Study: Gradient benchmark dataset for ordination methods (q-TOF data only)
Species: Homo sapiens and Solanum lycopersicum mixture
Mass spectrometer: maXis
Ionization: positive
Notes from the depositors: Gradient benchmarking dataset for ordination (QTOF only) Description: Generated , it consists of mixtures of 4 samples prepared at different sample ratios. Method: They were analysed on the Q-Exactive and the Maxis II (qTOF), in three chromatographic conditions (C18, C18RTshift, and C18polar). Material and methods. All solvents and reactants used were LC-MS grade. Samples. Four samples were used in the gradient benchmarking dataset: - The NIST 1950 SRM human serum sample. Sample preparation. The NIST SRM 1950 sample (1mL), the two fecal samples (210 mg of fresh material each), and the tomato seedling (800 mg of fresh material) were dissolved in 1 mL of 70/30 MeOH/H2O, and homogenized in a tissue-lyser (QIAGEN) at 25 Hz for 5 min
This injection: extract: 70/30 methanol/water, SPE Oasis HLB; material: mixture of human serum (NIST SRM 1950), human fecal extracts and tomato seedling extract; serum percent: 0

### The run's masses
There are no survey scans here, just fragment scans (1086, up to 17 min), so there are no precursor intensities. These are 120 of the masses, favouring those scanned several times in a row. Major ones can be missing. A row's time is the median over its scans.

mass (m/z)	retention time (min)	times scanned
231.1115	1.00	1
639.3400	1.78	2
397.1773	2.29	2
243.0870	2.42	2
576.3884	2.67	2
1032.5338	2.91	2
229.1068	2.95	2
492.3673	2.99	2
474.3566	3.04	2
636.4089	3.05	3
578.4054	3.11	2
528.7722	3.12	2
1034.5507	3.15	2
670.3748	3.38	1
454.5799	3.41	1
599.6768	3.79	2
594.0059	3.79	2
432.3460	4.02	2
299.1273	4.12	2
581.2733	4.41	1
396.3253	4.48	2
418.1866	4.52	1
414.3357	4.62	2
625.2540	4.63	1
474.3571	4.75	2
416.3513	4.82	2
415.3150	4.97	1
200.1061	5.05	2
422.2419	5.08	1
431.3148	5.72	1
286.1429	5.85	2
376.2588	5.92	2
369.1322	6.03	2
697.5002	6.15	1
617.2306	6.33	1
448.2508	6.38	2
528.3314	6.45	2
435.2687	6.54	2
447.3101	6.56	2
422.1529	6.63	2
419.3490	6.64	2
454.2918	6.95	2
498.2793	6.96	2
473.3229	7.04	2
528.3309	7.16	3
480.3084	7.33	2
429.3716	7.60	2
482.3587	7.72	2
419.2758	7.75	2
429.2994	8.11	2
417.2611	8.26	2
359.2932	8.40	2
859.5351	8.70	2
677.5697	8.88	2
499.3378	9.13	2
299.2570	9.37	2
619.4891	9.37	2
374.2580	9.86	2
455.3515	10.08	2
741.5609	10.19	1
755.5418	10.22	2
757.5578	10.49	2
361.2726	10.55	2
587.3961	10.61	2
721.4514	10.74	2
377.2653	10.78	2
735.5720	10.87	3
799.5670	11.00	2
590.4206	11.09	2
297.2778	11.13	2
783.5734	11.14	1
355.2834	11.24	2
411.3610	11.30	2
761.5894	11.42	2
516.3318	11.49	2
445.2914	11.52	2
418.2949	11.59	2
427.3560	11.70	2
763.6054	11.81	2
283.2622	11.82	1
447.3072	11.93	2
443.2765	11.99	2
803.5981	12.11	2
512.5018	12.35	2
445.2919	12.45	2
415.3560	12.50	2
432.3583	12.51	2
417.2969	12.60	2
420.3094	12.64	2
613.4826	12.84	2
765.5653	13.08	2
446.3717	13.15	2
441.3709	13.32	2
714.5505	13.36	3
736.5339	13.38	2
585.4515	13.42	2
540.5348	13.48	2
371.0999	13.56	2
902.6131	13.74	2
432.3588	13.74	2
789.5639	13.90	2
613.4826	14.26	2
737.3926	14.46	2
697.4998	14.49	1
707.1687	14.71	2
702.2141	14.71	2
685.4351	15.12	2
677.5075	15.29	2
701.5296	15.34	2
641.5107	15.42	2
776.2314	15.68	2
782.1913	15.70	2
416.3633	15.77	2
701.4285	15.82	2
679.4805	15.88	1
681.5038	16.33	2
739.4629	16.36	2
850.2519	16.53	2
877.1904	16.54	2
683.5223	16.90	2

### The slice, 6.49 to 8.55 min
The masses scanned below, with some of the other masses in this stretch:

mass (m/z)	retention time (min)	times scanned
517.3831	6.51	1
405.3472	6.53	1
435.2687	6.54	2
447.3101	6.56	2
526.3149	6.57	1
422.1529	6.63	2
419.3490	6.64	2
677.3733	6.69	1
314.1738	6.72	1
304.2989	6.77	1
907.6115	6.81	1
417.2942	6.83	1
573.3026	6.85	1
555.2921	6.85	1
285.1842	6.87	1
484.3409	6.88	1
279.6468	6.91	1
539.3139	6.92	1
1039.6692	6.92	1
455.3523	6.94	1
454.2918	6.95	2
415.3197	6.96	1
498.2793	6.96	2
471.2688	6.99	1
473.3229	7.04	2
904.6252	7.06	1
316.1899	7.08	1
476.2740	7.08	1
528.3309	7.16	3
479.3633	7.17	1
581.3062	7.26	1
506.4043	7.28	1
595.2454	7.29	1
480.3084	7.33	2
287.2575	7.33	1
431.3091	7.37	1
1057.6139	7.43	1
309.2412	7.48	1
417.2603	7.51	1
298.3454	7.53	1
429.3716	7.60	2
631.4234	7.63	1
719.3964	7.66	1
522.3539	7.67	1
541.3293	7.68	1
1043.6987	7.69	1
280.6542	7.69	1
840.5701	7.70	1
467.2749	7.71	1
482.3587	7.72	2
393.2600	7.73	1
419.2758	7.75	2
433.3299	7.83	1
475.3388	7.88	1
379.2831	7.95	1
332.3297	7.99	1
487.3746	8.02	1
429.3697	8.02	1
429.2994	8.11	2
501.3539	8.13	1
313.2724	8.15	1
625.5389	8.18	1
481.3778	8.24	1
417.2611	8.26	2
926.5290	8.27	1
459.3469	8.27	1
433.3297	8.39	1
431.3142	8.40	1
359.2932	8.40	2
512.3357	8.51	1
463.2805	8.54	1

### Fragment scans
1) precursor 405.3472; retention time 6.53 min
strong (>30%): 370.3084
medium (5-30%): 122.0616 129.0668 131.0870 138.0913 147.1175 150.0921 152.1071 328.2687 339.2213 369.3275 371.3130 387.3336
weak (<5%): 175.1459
Ion formula C25H45N2O2+; adduct and structure open. A better scan would help confirm this.
Structure candidates, most likely first:
- 0.04 CNC(=O)CCC(C)C1CCC2C3CC=C4CC(O)CCC4(C)C3CCC12C as [M+NH4]+
- 0.04 CCCCNC(=O)C(C)CC(O)C(N)CC(CC)Cc1ccc(C(C)(C)C)cc1 as [M+H]+
- 0.03 CCC1C(O)C2C3CCC(C(C)CC#N)C3(C)CCC2C2(C)CCC(O)CC12 as [M+NH4]+
- 0.89 not listed

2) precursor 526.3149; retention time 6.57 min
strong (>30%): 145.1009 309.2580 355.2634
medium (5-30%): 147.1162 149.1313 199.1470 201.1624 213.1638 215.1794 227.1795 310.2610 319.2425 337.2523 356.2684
Small ions: 147.1162 C11H15+, 145.1009 C11H13+.

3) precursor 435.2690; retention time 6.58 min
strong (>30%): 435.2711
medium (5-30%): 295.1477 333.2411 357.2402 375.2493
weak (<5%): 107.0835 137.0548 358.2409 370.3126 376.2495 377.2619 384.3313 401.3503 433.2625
Mass differences fit C2H4O2 to 375.2493. Ion formula probably C23H40NaO6+. A better scan would help confirm this.

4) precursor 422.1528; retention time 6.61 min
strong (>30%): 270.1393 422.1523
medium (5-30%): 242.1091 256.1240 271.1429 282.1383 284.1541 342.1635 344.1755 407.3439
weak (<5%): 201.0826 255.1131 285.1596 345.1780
Assigned product ions: 284.1541 C17H19FN3+, 270.1393 C16H17FN3+. [M+H]+ of C20H24FN3O4S; a weak lead is CC(C)c1nc(N(C)S(C)(=O)=O)nc(-c2ccc(F)cc2)c1C=CC1OCCO1 or something close to it.

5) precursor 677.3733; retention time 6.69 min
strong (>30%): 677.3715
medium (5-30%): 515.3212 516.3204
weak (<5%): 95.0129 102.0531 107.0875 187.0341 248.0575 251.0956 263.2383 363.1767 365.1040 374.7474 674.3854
Mass differences fit C6H10O5 to 515.3212. Ion formula probably C31H58NaO14+. A better scan would help confirm this.

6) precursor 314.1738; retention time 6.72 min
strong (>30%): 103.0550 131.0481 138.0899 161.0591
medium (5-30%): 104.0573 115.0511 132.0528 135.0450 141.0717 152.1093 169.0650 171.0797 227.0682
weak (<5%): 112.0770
Ion formula probably C19H24NO3+. A better scan would help confirm this.

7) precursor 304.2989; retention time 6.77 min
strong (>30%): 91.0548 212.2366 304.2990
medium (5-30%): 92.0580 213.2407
[M]+ of C21H38N; probably Benzododecinium, CCCCCCCCCCCC[N+](C)(C)Cc1ccccc1 or a near isomer. Likely class: Benzene and substituted derivatives. A better scan would help confirm this.

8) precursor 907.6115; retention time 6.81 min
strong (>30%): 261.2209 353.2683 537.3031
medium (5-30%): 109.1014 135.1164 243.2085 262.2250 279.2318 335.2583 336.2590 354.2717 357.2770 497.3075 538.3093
Small ions: 135.1164 C10H15+, 109.1014 C8H13+.

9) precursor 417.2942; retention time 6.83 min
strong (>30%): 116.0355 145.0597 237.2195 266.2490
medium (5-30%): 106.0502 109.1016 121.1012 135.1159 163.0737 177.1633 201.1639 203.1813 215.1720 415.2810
Small ions: 145.0597 C5H9N2O3+, 135.1159 C10H15+, 121.1012 C9H13+, 106.0502 C3H8NO3+.

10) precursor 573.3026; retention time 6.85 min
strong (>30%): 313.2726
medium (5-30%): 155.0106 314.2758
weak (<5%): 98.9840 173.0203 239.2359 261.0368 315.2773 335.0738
Fragment formulas: 313.2726 C19H37O3+, 239.2359 C16H31O+, 155.0106 C3H8O5P+. Probably LPI 16:0, C25H49O12P, as [M+H]+.

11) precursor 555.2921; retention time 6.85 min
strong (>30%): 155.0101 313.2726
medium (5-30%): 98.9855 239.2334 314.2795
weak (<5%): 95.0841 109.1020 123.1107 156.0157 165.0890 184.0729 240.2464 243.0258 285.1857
Appears at about the same time as scan 10, and the two masses fit one molecule, C25H49O12P, as [M+H]+ there and [M+H-H2O]+ here. Probably LPI 16:0, C25H49O12P, as [M+H-H2O]+. A better scan would help confirm this.

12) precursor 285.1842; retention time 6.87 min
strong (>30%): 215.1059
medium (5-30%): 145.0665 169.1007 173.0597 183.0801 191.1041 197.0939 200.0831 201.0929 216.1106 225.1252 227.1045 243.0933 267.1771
Ion formula probably C19H25O2+. Possibly formed in the source.

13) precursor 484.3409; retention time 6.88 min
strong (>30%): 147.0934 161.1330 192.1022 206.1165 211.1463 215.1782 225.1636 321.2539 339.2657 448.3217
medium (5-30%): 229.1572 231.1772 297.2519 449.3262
Mass differences fit 2 H2O to 448.3217. Assigned product ions: 448.3217 C30H42NO2+, 215.1782 C16H23+, 206.1165 C12H16NO2+, 192.1022 C11H14NO2+. Ion C30H46NO4+, likely [M+H]+ of C30H45NO4; structure open.

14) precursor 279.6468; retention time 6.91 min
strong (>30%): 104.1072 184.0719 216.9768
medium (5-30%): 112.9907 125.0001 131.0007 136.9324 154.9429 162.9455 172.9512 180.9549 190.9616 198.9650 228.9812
No confident match or formula.

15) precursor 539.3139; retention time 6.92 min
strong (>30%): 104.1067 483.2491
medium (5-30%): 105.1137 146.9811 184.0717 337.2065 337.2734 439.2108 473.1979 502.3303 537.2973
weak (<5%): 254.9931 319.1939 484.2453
Small ions: 105.1137 C3H13N4+, 104.1067 C5H14NO+.

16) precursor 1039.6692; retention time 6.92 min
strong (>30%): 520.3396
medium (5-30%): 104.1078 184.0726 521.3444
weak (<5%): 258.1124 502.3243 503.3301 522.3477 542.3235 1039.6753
Ion formula probably C52H101N2O14P2+. A better scan would help confirm this. Some main peaks are unassigned, so the spectrum may be mixed.

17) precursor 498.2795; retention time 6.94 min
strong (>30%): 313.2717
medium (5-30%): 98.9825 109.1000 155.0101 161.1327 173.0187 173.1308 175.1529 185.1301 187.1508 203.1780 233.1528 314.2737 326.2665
Assigned ions: 313.2717 C19H37O3+, 233.1528 C15H21O2+, 161.1327 C12H17+, 155.0101 C3H8O5P+. Ion formula probably C22H45NO9P+.

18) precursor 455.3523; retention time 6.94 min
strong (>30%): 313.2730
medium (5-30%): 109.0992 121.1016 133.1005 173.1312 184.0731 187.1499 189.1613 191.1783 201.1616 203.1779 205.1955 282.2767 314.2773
Small ions: 133.1005 C10H13+, 121.1016 C9H13+.

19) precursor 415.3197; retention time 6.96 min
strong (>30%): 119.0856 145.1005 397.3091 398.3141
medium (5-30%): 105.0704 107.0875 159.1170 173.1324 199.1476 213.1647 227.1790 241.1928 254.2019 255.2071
Peaks explained: 397.3091 C27H41O2+, 199.1476 C15H19+, 173.1324 C13H17+, 159.1170 C12H15+, 145.1005 C11H13+, 119.0856 C9H11+. Putatively trihydroxycholestanoic acid (C27H46O5, [M+H-2H2O]+): CC(CCCC(C)C1CCC2C3C(O)CC4CC(O)CCC4(C)C3CC(O)C12C)C(=O)O

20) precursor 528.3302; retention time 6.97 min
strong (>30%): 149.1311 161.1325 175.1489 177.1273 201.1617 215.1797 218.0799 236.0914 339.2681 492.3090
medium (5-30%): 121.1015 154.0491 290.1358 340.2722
Mass differences fit 2 H2O to 492.3090. Fragments: 492.3090 C31H42NO4+, 339.2681 C24H35O+, 236.0914 C12H14NO4+. [M+H]+ of C31H45NO6; a weak lead is CC(CCC(=O)Nc1ccc(O)c(C(=O)O)c1)C1CCC2C3C(O)CC4CC(O)CCC4(C)C3CCC12C or something close to it.
Structure candidates for C31H45NO6 [M+H]+, most likely first:
- 0.21 CC(CCC(=O)Nc1ccc(O)c(C(=O)O)c1)C1CCC2C3C(O)CC4CC(O)CCC4(C)C3CCC12C
- 0.79 not listed

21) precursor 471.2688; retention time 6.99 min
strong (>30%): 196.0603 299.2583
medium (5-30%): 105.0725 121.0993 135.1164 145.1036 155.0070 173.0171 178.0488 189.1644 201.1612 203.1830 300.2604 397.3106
Ion formula probably C21H44O9P+. A better scan would help confirm this.

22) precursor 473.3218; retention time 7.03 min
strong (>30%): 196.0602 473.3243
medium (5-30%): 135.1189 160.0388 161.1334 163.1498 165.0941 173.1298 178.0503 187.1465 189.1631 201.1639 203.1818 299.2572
No confident match or formula.

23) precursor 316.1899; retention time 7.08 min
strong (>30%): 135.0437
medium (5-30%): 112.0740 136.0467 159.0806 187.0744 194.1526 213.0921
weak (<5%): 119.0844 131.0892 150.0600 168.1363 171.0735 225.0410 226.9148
Ion formula probably C19H26NO3+. A better scan would help confirm this.

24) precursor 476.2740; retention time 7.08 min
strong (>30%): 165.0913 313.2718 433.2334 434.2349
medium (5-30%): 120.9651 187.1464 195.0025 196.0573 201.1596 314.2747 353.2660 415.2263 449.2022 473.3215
Assigned product ions: 433.2334 C19H39NaO7P+, 313.2718 C19H37O3+, 195.0025 C3H9NaO6P+, 165.0913 C10H13O2+. A weak lead: LPE 16:0, C21H44NO7P, [M+Na]+.

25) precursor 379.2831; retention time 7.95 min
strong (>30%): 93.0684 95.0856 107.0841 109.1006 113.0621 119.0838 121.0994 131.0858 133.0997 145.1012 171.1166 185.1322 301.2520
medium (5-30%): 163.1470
Ion formula C23H39O4+; adduct and structure open.

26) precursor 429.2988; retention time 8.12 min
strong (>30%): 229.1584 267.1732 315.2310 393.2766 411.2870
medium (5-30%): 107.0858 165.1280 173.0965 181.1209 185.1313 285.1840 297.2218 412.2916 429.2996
Peaks explained: 411.2870 C27H39O3+, 393.2766 C27H37O2+. Ion formula C27H41O4+; adduct and structure open.

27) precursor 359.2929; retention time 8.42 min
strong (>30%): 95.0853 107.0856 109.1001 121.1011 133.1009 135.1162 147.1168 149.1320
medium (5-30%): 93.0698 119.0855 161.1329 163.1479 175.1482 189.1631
Fragment formulas: 135.1162 C10H15+, 121.1011 C9H13+, 107.0856 C8H11+. C24H40O3, seen as [M+H-H2O]+. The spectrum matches Lithocholic acid, CC(CCC(=O)O)C1CCC2C3CCC4CC(O)CCC4(C)C3CCC12C (MSI level 2). A positional isomer or stereoisomer could give the same spectrum.

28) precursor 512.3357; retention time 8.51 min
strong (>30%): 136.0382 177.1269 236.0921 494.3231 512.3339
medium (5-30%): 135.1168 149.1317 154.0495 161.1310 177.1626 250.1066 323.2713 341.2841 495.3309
Fragments: 494.3231 C31H44NO4+, 136.0382 C7H6NO2+. Ion formula C31H46NO5+; adduct and structure open. Likely class: Steroids and steroid derivatives.

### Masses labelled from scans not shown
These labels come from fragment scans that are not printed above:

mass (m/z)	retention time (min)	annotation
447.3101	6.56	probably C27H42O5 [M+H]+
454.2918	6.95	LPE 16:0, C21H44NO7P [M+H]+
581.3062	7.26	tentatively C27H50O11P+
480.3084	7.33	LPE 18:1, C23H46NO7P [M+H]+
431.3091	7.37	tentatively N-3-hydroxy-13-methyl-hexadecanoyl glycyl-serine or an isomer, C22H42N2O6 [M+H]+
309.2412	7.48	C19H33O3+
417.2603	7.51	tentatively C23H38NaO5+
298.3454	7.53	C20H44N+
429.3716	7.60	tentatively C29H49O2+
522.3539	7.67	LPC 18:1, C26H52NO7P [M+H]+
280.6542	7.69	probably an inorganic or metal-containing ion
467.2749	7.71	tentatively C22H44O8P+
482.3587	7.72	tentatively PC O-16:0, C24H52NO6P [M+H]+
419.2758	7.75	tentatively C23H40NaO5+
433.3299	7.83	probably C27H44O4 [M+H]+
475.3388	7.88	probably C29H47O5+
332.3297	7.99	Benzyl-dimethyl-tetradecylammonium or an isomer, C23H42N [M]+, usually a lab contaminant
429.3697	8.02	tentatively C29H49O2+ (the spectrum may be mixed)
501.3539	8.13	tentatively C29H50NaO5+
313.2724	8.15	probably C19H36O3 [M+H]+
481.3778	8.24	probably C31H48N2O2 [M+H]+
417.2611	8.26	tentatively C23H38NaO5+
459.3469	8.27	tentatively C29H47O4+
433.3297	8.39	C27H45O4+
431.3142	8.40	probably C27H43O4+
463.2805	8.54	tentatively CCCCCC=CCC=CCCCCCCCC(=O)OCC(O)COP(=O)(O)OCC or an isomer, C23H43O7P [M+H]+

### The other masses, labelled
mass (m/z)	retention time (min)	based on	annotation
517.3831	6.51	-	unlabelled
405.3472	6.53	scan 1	probably C25H45N2O2+
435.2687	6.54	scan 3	tentatively C23H40NaO6+
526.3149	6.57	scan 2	unlabelled
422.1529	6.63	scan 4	tentatively CC(C)c1nc(N(C)S(C)(=O)=O)nc(-c2ccc(F)cc2)c1C=CC1OCCO1 or an isomer, C20H24FN3O4S [M+H]+
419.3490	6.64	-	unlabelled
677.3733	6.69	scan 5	tentatively C31H58NaO14+
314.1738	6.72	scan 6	tentatively C19H24NO3+
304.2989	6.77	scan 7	likely Benzododecinium or an isomer, C21H38N [M]+, usually a lab contaminant
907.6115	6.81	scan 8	unlabelled
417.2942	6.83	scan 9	unlabelled
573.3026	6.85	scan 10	likely LPI 16:0, C25H49O12P [M+H]+
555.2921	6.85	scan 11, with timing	probably [M+H-H2O]+ of the molecule that gives 573.3026 (likely LPI 16:0)
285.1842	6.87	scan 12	tentatively C19H25O2+
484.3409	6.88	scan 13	probably C30H45NO4 [M+H]+
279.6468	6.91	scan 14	unlabelled
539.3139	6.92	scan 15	unlabelled
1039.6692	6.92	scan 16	tentatively C52H101N2O14P2+ (the spectrum may be mixed)
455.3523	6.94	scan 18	unlabelled
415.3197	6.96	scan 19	putatively trihydroxycholestanoic acid, C27H46O5 [M+H-2H2O]+
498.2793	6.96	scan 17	tentatively C22H45NO9P+
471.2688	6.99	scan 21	tentatively C21H44O9P+
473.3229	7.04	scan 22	unlabelled
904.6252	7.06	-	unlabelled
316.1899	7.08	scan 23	tentatively C19H26NO3+
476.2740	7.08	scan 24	tentatively LPE 16:0, C21H44NO7P [M+Na]+
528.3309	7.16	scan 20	tentatively CC(CCC(=O)Nc1ccc(O)c(C(=O)O)c1)C1CCC2C3C(O)CC4CC(O)CCC4(C)C3CCC12C or an isomer, C31H45NO6 [M+H]+
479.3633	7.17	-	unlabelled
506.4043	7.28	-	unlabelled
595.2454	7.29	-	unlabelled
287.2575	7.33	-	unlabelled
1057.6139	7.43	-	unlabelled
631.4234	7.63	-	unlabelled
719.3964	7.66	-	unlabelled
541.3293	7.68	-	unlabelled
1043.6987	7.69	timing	probably [2M+H]+ of the molecule that gives 522.3539 (LPC 18:1)
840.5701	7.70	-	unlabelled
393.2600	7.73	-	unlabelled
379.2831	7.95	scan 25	C23H39O4+
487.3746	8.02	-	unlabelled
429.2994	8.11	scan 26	C27H41O4+
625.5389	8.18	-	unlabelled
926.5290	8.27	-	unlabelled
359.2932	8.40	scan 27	putatively Lithocholic acid, C24H40O3 [M+H-H2O]+
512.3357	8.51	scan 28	C31H46NO5+

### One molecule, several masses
- At 6.85 min, 2 masses probably come from one molecule, likely LPI 16:0 (C25H49O12P): 573.3026 [M+H]+ and 555.2921 [M+H-H2O]+.
- At 7.67 min, 2 masses probably come from one molecule, LPC 18:1 (C26H52NO7P): 522.3539 [M+H]+ and 1043.6987 [2M+H]+.